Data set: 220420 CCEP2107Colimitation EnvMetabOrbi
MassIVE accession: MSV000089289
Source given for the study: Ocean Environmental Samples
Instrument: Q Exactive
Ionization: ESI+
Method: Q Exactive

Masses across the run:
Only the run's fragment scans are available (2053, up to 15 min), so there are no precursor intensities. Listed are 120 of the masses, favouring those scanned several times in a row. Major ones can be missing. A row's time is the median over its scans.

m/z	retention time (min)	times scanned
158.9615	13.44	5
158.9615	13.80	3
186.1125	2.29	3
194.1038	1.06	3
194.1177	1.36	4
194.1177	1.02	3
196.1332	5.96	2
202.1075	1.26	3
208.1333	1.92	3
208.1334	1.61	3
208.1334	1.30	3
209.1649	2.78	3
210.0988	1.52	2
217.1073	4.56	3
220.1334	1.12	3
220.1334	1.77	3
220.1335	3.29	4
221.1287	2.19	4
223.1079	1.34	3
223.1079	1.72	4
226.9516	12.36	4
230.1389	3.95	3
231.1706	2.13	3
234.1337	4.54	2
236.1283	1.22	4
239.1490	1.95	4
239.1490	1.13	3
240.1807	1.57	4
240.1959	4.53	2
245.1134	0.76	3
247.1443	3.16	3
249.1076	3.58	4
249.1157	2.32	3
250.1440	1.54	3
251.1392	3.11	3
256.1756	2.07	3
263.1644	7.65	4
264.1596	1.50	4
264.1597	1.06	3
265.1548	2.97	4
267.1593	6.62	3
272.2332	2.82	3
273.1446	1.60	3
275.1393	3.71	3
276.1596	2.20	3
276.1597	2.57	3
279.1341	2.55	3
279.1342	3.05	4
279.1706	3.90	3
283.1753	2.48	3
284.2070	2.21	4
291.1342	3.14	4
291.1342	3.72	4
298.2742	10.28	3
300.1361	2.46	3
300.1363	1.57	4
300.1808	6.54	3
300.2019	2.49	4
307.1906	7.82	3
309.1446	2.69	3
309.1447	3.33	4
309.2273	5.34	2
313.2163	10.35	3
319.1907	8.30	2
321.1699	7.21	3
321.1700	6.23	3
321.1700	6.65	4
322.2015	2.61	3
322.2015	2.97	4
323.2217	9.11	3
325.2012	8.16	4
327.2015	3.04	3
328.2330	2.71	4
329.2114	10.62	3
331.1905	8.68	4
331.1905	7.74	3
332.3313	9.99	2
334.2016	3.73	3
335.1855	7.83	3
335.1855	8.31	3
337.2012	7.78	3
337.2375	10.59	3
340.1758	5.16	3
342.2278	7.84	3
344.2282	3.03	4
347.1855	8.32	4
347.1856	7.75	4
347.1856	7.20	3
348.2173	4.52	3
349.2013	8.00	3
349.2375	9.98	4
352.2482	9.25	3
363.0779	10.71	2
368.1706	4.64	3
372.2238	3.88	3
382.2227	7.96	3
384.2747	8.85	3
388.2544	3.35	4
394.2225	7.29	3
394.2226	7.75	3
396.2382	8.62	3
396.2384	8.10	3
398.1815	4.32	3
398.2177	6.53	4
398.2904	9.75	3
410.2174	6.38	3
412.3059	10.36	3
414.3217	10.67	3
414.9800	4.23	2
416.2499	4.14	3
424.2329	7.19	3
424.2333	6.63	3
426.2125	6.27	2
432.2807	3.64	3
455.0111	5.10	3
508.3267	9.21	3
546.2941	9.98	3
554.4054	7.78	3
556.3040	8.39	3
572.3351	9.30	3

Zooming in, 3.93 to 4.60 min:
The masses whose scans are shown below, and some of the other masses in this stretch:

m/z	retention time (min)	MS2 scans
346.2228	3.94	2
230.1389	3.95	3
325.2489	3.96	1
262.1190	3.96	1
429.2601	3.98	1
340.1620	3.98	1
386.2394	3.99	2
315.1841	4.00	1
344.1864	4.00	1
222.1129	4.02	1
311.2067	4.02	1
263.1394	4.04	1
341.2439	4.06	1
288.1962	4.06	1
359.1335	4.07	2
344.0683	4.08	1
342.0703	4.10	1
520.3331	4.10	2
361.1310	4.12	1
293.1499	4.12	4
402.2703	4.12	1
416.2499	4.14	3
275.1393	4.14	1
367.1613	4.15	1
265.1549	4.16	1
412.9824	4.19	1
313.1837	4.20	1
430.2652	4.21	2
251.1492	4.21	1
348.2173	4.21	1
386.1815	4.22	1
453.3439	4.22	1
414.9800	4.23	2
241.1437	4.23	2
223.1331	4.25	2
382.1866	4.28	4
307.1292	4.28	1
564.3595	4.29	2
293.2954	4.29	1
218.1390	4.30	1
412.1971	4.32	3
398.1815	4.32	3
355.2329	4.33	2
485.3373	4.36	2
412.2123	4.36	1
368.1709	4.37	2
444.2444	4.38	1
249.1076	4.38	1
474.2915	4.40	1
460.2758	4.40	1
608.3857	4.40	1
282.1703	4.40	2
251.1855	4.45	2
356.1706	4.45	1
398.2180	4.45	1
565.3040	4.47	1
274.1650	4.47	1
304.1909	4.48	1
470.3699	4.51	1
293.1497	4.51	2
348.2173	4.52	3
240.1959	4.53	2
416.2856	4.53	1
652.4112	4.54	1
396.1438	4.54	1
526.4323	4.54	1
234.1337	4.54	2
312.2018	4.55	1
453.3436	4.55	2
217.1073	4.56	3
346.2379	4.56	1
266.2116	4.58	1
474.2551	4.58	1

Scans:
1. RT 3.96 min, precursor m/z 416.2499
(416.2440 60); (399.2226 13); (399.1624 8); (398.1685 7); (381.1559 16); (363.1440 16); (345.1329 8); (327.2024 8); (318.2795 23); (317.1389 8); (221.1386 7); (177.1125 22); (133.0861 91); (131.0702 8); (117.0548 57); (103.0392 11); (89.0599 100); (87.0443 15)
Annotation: Mass differences fit NH3 to 399.2226. Small ions: 131.0702 C6H11O3+, 117.0548 C5H9O3+, 103.0392 C4H7O3+, 89.0599 C4H9O2+, 87.0443 C4H7O2+. Tentative formulas, best first: C17H38NO10+ 0.22. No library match.

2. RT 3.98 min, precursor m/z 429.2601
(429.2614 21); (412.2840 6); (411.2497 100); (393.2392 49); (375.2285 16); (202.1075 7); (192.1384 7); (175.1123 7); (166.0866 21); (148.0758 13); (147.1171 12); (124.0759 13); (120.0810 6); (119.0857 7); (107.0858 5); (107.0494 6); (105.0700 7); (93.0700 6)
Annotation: Ion C21H37N2O7+, likely [M+H]+ of C21H36N2O7; structure open.
Fragment ions:
  429.2614: C21H37N2O7+ (precursor)
  411.2497: C21H35N2O6+ (H2O lost)
  393.2392: C21H33N2O5+ (2 H2O lost)
  375.2285: C21H31N2O4+ (3 H2O lost)
  202.1075: C9H16NO4+
  192.1384: C12H18NO+
  175.1123: C12H15O+
  166.0866: C9H12NO2+
  148.0758: C9H10NO+
  147.1171: C11H15+
  124.0759: C7H10NO+
  120.0810: C8H10N+
  119.0857: C9H11+
  107.0858: C8H11+
  107.0494: C7H7O+
  105.0700: C8H9+
  93.0700: C7H9+

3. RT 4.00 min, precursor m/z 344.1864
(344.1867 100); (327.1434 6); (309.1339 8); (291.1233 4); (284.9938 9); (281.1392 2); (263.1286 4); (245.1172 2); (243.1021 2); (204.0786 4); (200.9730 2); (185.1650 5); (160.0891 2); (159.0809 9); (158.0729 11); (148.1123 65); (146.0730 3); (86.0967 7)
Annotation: Tentative composition C20H26NO4+.
Fragment ions:
  344.1867: C20H26NO4+ (precursor)
  263.1286: C15H19O4+ (C5H7N lost)
  159.0809: C11H11O+
  158.0729: C11H10O+•
  148.1123: C10H14N+
  86.0967: C5H12N+

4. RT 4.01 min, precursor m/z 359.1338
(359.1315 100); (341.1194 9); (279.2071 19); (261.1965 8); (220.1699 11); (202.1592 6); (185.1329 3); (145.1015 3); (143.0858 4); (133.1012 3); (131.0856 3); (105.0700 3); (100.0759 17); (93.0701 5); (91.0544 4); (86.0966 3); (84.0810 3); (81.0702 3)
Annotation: Small ions: 143.0858 C11H11+, 131.0856 C10H11+, 105.0700 C8H9+, 100.0759 C5H10NO+, 93.0701 C7H9+, 91.0544 C7H7+, 86.0966 C5H12N+, 84.0810 C5H10N+, 81.0702 C6H9+. Formula: undetermined. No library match.

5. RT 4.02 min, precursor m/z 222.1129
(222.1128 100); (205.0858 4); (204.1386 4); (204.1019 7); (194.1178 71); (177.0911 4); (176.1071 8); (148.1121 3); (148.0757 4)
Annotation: The ion is C12H16NO3+.
Fragment ions:
  222.1128: C12H16NO3+ (precursor)
  205.0858: C12H13O3+ (NH3 lost)
  204.1019: C12H14NO2+ (H2O lost)
  194.1178: C11H16NO2+ (CO lost)
  177.0911: C11H13O2+ (CH3NO lost)
  176.1071: C11H14NO+ (CH2O2 lost)
  148.1121: C10H14N+ (C2H2O3 lost)
  148.0757: C9H10NO+ (C3H6O2 lost)

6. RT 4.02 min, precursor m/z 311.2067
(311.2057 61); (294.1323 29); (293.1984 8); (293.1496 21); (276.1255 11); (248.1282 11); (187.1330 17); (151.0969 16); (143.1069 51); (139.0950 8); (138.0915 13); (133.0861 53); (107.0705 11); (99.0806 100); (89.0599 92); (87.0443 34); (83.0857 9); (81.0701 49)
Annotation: Ion C14H31O7+, likely [M+H]+ of C14H30O7; structure open.
Fragment ions:
  311.2057: C14H31O7+ (precursor)
  151.0969: C6H15O4+
  143.1069: C8H15O2+
  107.0705: C4H11O3+
  99.0806: C6H11O+
  89.0599: C4H9O2+
  87.0443: C4H7O2+
  83.0857: C6H11+
  81.0701: C6H9+

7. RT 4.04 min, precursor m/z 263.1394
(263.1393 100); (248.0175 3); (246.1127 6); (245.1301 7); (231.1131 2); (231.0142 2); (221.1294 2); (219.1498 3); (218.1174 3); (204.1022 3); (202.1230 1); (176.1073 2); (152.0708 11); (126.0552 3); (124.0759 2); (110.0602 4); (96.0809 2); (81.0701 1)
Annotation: The ion is C14H19N2O3+.
Fragment ions:
  263.1393: C14H19N2O3+ (precursor)
  246.1127: C14H16NO3+ (NH3 lost)
  231.1131: C13H15N2O2+ (CH4O lost)
  221.1294: C12H17N2O2+ (C2H2O lost)
  219.1498: C13H19N2O+ (CO2 lost)
  218.1174: C13H16NO2+ (CH3NO lost)
  204.1022: C12H14NO2+ (C2H5NO lost)
  202.1230: C13H16NO+ (CH3NO2 lost)
  176.1073: C11H14NO+ (C3H5NO2 lost)
  152.0708: C8H10NO2+
  126.0552: C6H8NO2+
  124.0759: C7H10NO+
  110.0602: C6H8NO+
  96.0809: C6H10N+
  81.0701: C6H9+

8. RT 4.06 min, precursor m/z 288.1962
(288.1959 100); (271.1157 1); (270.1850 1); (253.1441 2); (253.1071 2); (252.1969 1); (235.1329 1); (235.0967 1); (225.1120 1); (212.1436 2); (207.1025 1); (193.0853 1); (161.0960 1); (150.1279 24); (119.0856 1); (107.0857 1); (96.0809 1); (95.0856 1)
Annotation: The ion is C18H26NO2+.
Fragment ions:
  288.1959: C18H26NO2+ (precursor)
  270.1850: C18H24NO+ (H2O lost)
  212.1436: C15H18N+ (C3H8O2 lost)
  150.1279: C10H16N+
  96.0809: C6H10N+
  95.0856: C7H11+

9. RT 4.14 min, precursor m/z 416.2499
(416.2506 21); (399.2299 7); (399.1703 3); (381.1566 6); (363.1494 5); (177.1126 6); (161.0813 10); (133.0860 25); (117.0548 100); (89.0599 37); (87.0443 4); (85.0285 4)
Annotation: [M+NH4]+ of C17H34O10; a weak lead is COC(=O)COCCOCCOCCOCCOCCOCCOCCO or something close to it.
Chance of each structure for C17H34O10 [M+NH4]+:
  0.38 COC(=O)COCCOCCOCCOCCOCCOCCOCCO
  0.62 other
Fragment ions:
  416.2506: C17H38NO10+ (precursor)
  177.1126: C8H17O4+
  161.0813: C7H13O4+
  117.0548: C5H9O3+
  89.0599: C4H9O2+
  87.0443: C4H7O2+

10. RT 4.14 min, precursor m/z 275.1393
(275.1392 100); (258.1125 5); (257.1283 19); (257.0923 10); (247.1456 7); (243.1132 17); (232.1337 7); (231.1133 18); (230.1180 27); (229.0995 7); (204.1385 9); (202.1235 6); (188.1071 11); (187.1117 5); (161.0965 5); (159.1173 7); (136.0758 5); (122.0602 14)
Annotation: The ion is C15H19N2O3+.
Fragment ions:
  275.1392: C15H19N2O3+ (precursor)
  258.1125: C15H16NO3+ (NH3 lost)
  257.1283: C15H17N2O2+ (H2O lost)
  243.1132: C14H15N2O2+ (CH4O lost)
  232.1337: C14H18NO2+ (HNCO lost)
  231.1133: C13H15N2O2+ (C2H4O lost)
  230.1180: C14H16NO2+ (CH3NO lost)
  204.1385: C13H18NO+ (C2HNO2 lost)
  202.1235: C13H16NO+ (C2H3NO2 lost)
  188.1071: C12H14NO+ (C3H5NO2 lost)
  187.1117: C13H15O+ (C2H4N2O2 lost)
  161.0965: C11H13O+
  159.1173: C12H15+
  136.0758: C8H10NO+
  122.0602: C7H8NO+

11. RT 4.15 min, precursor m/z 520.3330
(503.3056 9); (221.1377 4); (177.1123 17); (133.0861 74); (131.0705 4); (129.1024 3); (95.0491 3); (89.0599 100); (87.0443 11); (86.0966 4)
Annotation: [M+NH4]+ of C22H46O12. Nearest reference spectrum undecaethylene glycol, C(COCCOCCOCCOCCOCCOCCOCCO)OCCOCCOCCO; the fit is partial, so an isomer is as likely.
Fragment ions:
  503.3056: C22H47O12+ (NH3 lost)
  221.1377: C10H21O5+
  177.1123: C8H17O4+
  131.0705: C6H11O3+
  89.0599: C4H9O2+
  87.0443: C4H7O2+

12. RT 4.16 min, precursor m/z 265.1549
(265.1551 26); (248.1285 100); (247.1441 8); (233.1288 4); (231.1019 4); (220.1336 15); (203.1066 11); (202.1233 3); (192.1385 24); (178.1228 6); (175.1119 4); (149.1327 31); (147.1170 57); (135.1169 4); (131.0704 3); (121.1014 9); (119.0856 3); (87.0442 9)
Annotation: The ion is C14H21N2O3+.
Fragment ions:
  265.1551: C14H21N2O3+ (precursor)
  248.1285: C14H18NO3+ (NH3 lost)
  247.1441: C14H19N2O2+ (H2O lost)
  233.1288: C13H17N2O2+ (CH4O lost)
  220.1336: C13H18NO2+ (CH3NO lost)
  203.1066: C13H15O2+ (CH6N2O lost)
  192.1385: C12H18NO+ (C2H3NO2 lost)
  178.1228: C11H16NO+ (C3H5NO2 lost)
  175.1119: C12H15O+ (C2H6N2O2 lost)
  149.1327: C11H17+
  147.1170: C11H15+
  87.0442: C4H7O2+

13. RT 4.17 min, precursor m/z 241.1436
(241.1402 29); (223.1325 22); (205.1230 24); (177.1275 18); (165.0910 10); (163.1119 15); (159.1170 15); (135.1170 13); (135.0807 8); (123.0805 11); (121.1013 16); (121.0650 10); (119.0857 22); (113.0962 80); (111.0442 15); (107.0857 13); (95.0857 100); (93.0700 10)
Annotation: Ion C13H21O4+, likely [M+H]+ of C13H20O4; structure open.
Fragment ions:
  223.1325: C13H19O3+ (H2O lost)
  205.1230: C13H17O2+ (2 H2O lost)
  177.1275: C12H17O+ (CH2O2 + H2O lost)
  165.0910: C10H13O2+ (C3H8O2 lost)
  163.1119: C11H15O+ (C2H6O3 lost)
  159.1170: C12H15+
  135.1170: C10H15+
  135.0807: C9H11O+
  123.0805: C8H11O+
  121.0650: C8H9O+
  119.0857: C9H11+
  113.0962: C7H13O+
  111.0442: C6H7O2+
  107.0857: C8H11+
  95.0857: C7H11+
  93.0700: C7H9+

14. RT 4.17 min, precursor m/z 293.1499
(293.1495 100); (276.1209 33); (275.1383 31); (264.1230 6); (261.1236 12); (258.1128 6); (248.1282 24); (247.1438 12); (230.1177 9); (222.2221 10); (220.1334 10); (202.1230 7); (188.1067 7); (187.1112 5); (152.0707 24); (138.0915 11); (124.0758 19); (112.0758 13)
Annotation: Ion C15H21N2O4+, likely [M+H]+ of C15H20N2O4; structure open.
Chance of each structure for C15H20N2O4 [M+H]+:
  0.17 Bripiodionen, CC(C)C1OC(=C2C(=O)C(CC(N)=O)N=C2O)C=CC1C
  0.09 Epiderstatin, CC1CC(C)C(O)=NC1=CC(=O)CC1CC(=O)N=C(O)C1
  0.74 other
Fragment ions:
  293.1495: C15H21N2O4+ (precursor)
  275.1383: C15H19N2O3+ (H2O lost)
  264.1230: C14H18NO4+ (CH3N lost)
  261.1236: C14H17N2O3+ (CH4O lost)
  258.1128: C15H16NO3+ (H2O + NH3 lost)
  248.1282: C14H18NO3+ (CH3NO lost)
  247.1438: C14H19N2O2+ (CH2O2 lost)
  230.1177: C14H16NO2+ (CH5NO2 lost)
  220.1334: C13H18NO2+ (C2H3NO2 lost)
  202.1230: C13H16NO+ (C2H5NO3 lost)
  188.1067: C12H14NO+
  187.1112: C13H15O+
  152.0707: C8H10NO2+
  138.0915: C8H12NO+
  124.0758: C7H10NO+
  112.0758: C6H10NO+

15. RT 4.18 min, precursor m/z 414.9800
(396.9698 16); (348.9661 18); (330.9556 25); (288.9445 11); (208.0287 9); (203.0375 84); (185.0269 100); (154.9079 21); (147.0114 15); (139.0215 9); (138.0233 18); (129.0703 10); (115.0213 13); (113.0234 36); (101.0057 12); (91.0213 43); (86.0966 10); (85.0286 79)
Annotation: Mass differences fit H2O to 396.9698. Small ions: 129.0703 C10H9+, 113.0234 C5H5O3+, 86.0966 C5H12N+, 85.0286 C4H5O2+. Formula: undetermined. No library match.

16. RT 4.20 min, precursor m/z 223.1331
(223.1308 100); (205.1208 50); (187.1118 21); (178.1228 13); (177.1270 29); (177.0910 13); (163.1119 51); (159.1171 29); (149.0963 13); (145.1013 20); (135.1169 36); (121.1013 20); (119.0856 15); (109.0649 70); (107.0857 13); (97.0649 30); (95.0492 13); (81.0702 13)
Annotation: Mass differences fit 2 H2O to 187.1118, CH2O2 to 177.1270, C2H4O2 to 163.1119, CH2O2 + H2O to 159.1171. Small ions: 163.1119 C11H15O+, 159.1171 C12H15+, 149.0963 C10H13O+, 135.1169 C10H15+, 119.0856 C9H11+, 109.0649 C7H9O+, 107.0857 C8H11+, 97.0649 C6H9O+, 95.0492 C6H7O+, 81.0702 C6H9+. Formula: undetermined. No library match.

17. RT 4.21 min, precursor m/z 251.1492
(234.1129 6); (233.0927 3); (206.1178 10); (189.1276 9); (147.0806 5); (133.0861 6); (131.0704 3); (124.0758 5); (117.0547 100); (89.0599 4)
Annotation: Ion C11H23O6+, likely [M+H]+ of C11H22O6; structure open.
Fragment ions:
  147.0806: C10H11O+
  117.0547: C5H9O3+

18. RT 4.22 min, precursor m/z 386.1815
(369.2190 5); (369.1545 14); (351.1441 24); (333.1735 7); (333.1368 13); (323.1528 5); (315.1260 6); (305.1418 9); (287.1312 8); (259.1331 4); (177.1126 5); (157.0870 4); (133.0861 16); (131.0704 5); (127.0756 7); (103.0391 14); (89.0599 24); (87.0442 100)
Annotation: Ion C18H28NO8+, likely [M+NH4]+ of C18H24O8; structure open.
Fragment ions:
  369.1545: C18H25O8+ (NH3 lost)
  351.1441: C18H23O7+ (H2O + NH3 lost)
  259.1331: C16H19O3+
  177.1126: C8H17O4+
  131.0704: C6H11O3+
  127.0756: C7H11O2+
  103.0391: C4H7O3+
  89.0599: C4H9O2+
  87.0442: C4H7O2+

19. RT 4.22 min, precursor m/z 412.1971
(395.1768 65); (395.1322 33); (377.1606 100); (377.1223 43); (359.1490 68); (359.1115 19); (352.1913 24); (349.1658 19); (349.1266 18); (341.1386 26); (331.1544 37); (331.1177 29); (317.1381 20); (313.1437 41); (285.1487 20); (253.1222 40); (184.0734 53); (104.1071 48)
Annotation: Mass differences fit H2O + NH3 to 377.1606. Small ions: 104.1071 C5H14NO+. Formula: undetermined. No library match.

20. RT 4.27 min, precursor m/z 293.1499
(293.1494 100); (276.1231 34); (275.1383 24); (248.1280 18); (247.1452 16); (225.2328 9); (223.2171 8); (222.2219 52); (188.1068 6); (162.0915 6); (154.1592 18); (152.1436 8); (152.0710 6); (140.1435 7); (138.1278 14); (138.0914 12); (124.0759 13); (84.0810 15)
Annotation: The ion is C15H21N2O4+. A better scan would help confirm this.
Chance of each structure for C15H20N2O4 [M+H]+:
  0.07 Bripiodionen, CC(C)C1OC(=C2C(=O)C(CC(N)=O)N=C2O)C=CC1C
  0.03 Epiderstatin, CC1CC(C)C(O)=NC1=CC(=O)CC1CC(=O)N=C(O)C1
  0.90 other
Fragment ions:
  293.1494: C15H21N2O4+ (precursor)
  276.1231: C15H18NO4+ (NH3 lost)
  248.1280: C14H18NO3+ (CH3NO lost)
  247.1452: C14H19N2O2+ (CH2O2 lost)
  188.1068: C12H14NO+
  162.0915: C10H12NO+
  152.1436: C10H18N+
  152.0710: C8H10NO2+
  140.1435: C9H18N+
  138.1278: C9H16N+
  138.0914: C8H12NO+
  124.0759: C7H10NO+
  84.0810: C5H10N+

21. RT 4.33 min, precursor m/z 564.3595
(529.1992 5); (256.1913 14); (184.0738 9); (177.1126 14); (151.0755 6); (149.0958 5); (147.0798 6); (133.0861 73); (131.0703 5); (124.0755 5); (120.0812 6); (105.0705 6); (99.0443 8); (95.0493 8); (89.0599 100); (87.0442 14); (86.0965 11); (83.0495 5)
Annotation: Likely dodecaethylene glycol, OCCOCCOCCOCCOCCOCCOCCOCCOCCOCCOCCOCCO (C24H50O13, [M+NH4]+).
Chance of each structure for C24H50O13 [M+NH4]+:
  0.83 dodecaethylene glycol, OCCOCCOCCOCCOCCOCCOCCOCCOCCOCCOCCOCCO
  0.17 other
Fragment ions:
  256.1913: C14H26NO3+
  177.1126: C8H17O4+
  151.0755: C9H11O2+
  149.0958: C10H13O+
  147.0798: C10H11O+
  131.0703: C6H11O3+
  105.0705: C8H9+
  99.0443: C5H7O2+
  95.0493: C6H7O+
  89.0599: C4H9O2+
  87.0442: C4H7O2+
  83.0495: C5H7O+

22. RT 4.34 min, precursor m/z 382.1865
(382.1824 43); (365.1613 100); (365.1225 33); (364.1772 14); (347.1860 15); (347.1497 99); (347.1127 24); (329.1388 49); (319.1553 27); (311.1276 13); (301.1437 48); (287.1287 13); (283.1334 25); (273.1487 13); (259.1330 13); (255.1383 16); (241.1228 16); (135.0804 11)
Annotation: Ion C19H28NO7+, likely [M+NH4]+ of C19H24O7; structure open.
Fragment ions:
  382.1824: C19H28NO7+ (precursor)
  347.1497: C19H23O6+ (H2O + NH3 lost)
  329.1388: C19H21O5+ (2 H2O + NH3 lost)
  319.1553: C18H23O5+ (CH5NO2 lost)
  311.1276: C19H19O4+
  301.1437: C18H21O4+
  287.1287: C17H19O4+
  283.1334: C18H19O3+
  273.1487: C17H21O3+
  259.1330: C16H19O3+
  255.1383: C17H19O2+
  241.1228: C16H17O2+
  135.0804: C9H11O+

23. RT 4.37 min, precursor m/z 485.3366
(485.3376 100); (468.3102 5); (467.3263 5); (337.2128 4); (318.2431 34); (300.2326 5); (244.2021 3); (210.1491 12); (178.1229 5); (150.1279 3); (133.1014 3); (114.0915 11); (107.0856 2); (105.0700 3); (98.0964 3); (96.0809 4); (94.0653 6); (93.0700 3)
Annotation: The ion is C29H45N2O4+.
Fragment ions:
  485.3376: C29H45N2O4+ (precursor)
  468.3102: C29H42NO4+ (NH3 lost)
  467.3263: C29H43N2O3+ (H2O lost)
  337.2128: C18H29N2O4+
  318.2431: C20H32NO2+
  300.2326: C20H30NO+
  210.1491: C12H20NO2+
  178.1229: C11H16NO+
  150.1279: C10H16N+
  114.0915: C6H12NO+
  107.0856: C8H11+
  105.0700: C8H9+
  98.0964: C6H12N+
  96.0809: C6H10N+
  94.0653: C6H8N+
  93.0700: C7H9+

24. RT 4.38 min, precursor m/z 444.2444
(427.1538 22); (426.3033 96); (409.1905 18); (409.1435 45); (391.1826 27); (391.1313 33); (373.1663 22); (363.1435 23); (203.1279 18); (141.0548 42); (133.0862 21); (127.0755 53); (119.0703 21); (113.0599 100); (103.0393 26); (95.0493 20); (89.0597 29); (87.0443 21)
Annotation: Ion C18H38NO11+, likely [M+NH4]+ of C18H34O11; structure open. A better scan would help confirm this.
Fragment ions:
  203.1279: C10H19O4+
  141.0548: C7H9O3+
  127.0755: C7H11O2+
  119.0703: C5H11O3+
  113.0599: C6H9O2+
  103.0393: C4H7O3+
  95.0493: C6H7O+
  89.0597: C4H9O2+
  87.0443: C4H7O2+

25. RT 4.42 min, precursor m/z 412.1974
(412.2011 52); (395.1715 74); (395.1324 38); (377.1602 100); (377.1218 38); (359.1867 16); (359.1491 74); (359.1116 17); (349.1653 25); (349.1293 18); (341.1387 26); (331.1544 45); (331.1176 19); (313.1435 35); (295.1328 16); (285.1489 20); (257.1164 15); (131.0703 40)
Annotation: Mass differences fit NH3 to 395.1715, H2O + NH3 to 377.1602. Tentative formulas, best first: C20H30NO8+ 0.67. Under C20H30NO8+: fragment formulas: 395.1715 C20H27O8+, 377.1602 C20H25O7+, 359.1491 C20H23O6+, 349.1653 C19H25O6+, 349.1293 C18H21O7+, 341.1387 C20H21O5+, 331.1544 C19H23O5+, 331.1176 C18H19O6+, 313.1435 C19H21O4+, 295.1328 C19H19O3+, 285.1489 C18H21O3+, 131.0703 C6H11O3+. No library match.

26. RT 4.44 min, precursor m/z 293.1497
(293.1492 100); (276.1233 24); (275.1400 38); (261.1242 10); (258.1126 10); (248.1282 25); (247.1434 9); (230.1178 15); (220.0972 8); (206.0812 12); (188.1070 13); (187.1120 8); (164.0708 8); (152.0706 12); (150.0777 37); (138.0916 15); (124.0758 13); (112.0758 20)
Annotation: Ion C15H21N2O4+, likely [M+H]+ of C15H20N2O4; structure open.
Chance of each structure for C15H20N2O4 [M+H]+:
  0.17 Bripiodionen, CC(C)C1OC(=C2C(=O)C(CC(N)=O)N=C2O)C=CC1C
  0.09 Epiderstatin, CC1CC(C)C(O)=NC1=CC(=O)CC1CC(=O)N=C(O)C1
  0.74 other
Fragment ions:
  293.1492: C15H21N2O4+ (precursor)
  276.1233: C15H18NO4+ (NH3 lost)
  275.1400: C15H19N2O3+ (H2O lost)
  261.1242: C14H17N2O3+ (CH4O lost)
  258.1126: C15H16NO3+ (H2O + NH3 lost)
  248.1282: C14H18NO3+ (CH3NO lost)
  230.1178: C14H16NO2+ (CH5NO2 lost)
  220.0972: C12H14NO3+ (C3H7NO lost)
  206.0812: C11H12NO3+ (C4H9NO lost)
  188.1070: C12H14NO+
  187.1120: C13H15O+
  164.0708: C9H10NO2+
  152.0706: C8H10NO2+
  138.0916: C8H12NO+
  124.0758: C7H10NO+
  112.0758: C6H10NO+

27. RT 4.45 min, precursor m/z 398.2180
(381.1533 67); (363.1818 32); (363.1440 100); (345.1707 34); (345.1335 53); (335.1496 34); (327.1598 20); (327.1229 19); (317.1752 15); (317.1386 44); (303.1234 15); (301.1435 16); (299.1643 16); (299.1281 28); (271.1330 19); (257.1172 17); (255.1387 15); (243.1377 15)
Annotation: Mass differences fit H2O + NH3 to 363.1818. Formula: undetermined. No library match.

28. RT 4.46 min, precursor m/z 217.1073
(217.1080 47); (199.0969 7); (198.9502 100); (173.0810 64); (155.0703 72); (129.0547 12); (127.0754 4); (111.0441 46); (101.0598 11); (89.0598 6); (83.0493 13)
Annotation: Tentative composition C10H17O5+.
Fragment ions:
  217.1080: C10H17O5+ (precursor)
  199.0969: C10H15O4+ (H2O lost)
  173.0810: C8H13O4+ (C2H4O lost)
  155.0703: C8H11O3+ (C2H6O2 lost)
  129.0547: C6H9O3+ (C4H8O2 lost)
  111.0441: C6H7O2+
  101.0598: C5H9O2+
  89.0598: C4H9O2+
  83.0493: C5H7O+

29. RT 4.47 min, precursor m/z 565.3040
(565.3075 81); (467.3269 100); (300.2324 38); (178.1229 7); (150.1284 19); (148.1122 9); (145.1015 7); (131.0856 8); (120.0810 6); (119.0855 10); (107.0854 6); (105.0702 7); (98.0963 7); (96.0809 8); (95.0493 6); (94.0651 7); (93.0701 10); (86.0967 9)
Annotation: Mass differences fit H3PO4 to 467.3269. Small ions: 148.1122 C10H14N+, 131.0856 C10H11+, 120.0810 C8H10N+, 119.0855 C9H11+, 107.0854 C8H11+, 105.0702 C8H9+, 98.0963 C6H12N+, 96.0809 C6H10N+, 95.0493 C6H7O+, 94.0651 C6H8N+, 93.0701 C7H9+, 86.0967 C5H12N+. Formula: undetermined. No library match.

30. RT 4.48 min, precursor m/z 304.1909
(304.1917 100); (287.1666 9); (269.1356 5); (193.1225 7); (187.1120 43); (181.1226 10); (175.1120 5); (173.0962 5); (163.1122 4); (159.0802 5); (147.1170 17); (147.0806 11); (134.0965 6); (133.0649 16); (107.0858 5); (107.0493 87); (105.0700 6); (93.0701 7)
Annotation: The ion is C18H26NO3+.
Fragment ions:
  304.1917: C18H26NO3+ (precursor)
  193.1225: C12H17O2+
  187.1120: C13H15O+
  181.1226: C11H17O2+
  175.1120: C12H15O+
  173.0962: C12H13O+
  163.1122: C11H15O+
  159.0802: C11H11O+
  147.1170: C11H15+
  147.0806: C10H11O+
  134.0965: C9H12N+
  133.0649: C9H9O+
  107.0858: C8H11+
  107.0493: C7H7O+
  105.0700: C8H9+
  93.0701: C7H9+

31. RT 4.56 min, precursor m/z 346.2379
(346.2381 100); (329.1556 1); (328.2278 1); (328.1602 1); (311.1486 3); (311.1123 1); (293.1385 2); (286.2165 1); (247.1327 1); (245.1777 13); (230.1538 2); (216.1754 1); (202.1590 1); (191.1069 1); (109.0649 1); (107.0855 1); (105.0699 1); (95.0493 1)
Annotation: Tentative composition C21H32NO3+.
Fragment ions:
  346.2381: C21H32NO3+ (precursor)
  328.2278: C21H30NO2+ (H2O lost)
  286.2165: C19H28NO+ (C2H4O2 lost)
  247.1327: C15H19O3+ (C6H13N lost)
  245.1777: C16H23NO+•
  230.1538: C15H20NO+
  216.1754: C15H22N+
  202.1590: C14H20N+
  191.1069: C12H15O2+
  109.0649: C7H9O+
  107.0855: C8H11+
  105.0699: C8H9+
  95.0493: C6H7O+

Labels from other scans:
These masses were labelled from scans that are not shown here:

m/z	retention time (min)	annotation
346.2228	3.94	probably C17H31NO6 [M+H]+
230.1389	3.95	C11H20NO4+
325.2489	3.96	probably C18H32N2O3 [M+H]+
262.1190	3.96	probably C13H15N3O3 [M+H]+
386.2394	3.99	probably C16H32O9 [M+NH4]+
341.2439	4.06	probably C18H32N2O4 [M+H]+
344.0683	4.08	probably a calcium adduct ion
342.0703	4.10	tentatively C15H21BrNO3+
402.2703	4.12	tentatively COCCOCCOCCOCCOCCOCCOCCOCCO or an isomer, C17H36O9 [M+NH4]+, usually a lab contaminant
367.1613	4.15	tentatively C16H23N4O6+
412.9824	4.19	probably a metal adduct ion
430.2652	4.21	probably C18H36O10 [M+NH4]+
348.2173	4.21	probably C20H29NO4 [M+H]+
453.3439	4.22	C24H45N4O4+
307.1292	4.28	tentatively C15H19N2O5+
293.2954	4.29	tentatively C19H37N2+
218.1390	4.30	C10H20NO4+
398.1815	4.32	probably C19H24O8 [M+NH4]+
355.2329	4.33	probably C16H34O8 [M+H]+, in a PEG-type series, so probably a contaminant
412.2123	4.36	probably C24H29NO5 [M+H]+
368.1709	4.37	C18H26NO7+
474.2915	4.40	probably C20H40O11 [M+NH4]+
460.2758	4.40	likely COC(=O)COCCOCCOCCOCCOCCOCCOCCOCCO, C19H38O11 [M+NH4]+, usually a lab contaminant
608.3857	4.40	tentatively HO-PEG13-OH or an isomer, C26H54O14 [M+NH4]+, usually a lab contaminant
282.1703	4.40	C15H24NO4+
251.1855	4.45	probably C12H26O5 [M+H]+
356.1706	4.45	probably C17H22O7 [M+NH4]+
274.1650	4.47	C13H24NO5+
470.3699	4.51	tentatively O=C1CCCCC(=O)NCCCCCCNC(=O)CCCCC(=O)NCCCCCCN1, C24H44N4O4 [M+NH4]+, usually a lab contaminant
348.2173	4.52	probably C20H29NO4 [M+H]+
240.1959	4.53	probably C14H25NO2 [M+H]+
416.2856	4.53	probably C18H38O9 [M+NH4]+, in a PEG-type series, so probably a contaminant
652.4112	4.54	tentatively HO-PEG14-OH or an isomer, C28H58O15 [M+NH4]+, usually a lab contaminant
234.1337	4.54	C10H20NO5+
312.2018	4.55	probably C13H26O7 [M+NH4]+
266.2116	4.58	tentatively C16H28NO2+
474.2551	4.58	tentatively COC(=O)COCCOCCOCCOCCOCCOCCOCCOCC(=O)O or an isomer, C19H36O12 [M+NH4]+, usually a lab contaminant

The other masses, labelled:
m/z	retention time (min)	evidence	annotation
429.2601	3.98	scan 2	probably C21H36N2O7 [M+H]+
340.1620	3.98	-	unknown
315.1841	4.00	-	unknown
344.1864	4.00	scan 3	tentatively C20H26NO4+
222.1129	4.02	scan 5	C12H16NO3+
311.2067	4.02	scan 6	probably C14H30O7 [M+H]+, in a PEG-type series, so probably a contaminant
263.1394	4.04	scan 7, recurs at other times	C14H19N2O3+ (perhaps background, or a peak's tail)
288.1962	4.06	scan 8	C18H26NO2+
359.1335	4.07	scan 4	unknown
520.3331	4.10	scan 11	tentatively undecaethylene glycol or an isomer, C22H46O12 [M+NH4]+, usually a lab contaminant
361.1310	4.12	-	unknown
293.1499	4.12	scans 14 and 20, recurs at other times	probably C15H20N2O4 [M+H]+ (perhaps background, or a peak's tail)
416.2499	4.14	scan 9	tentatively COC(=O)COCCOCCOCCOCCOCCOCCOCCO or an isomer, C17H34O10 [M+NH4]+, usually a lab contaminant
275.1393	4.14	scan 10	C15H19N2O3+
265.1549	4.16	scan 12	C14H21N2O3+
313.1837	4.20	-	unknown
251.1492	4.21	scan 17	probably C11H22O6 [M+H]+
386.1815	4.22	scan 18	probably C18H24O8 [M+NH4]+
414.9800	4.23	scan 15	unknown
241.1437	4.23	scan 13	probably C13H20O4 [M+H]+
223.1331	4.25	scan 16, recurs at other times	unknown (perhaps background, or a peak's tail)
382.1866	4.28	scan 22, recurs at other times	probably C19H24O7 [M+NH4]+ (perhaps background, or a peak's tail)
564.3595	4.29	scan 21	likely dodecaethylene glycol, C24H50O13 [M+NH4]+, usually a lab contaminant
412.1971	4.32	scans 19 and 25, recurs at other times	unknown (perhaps background, or a peak's tail)
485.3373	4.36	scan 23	C29H45N2O4+
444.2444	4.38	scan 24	probably C18H34O11 [M+NH4]+
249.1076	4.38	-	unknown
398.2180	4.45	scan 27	unknown
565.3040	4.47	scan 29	unknown
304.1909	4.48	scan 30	C18H26NO3+
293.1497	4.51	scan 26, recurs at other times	probably C15H20N2O4 [M+H]+ (perhaps background, or a peak's tail)
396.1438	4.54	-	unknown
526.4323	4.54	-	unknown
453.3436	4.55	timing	probably [M+H]+ of the molecule that gives 470.3699 (tentatively O=C1CCCCC(=O)NCCCCCCNC(=O)CCCCC(=O)NCCCCCCN1), usually a lab contaminant
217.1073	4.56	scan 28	tentatively C10H17O5+
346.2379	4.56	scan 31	tentatively C21H32NO3+

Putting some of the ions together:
- At 4.51 min, 2 masses probably come from one molecule, tentatively O=C1CCCCC(=O)NCCCCCCNC(=O)CCCCC(=O)NCCCCCCN1 (C24H44N4O4), usually a lab contaminant: 470.3699 [M+NH4]+ and 453.3436 [M+H]+.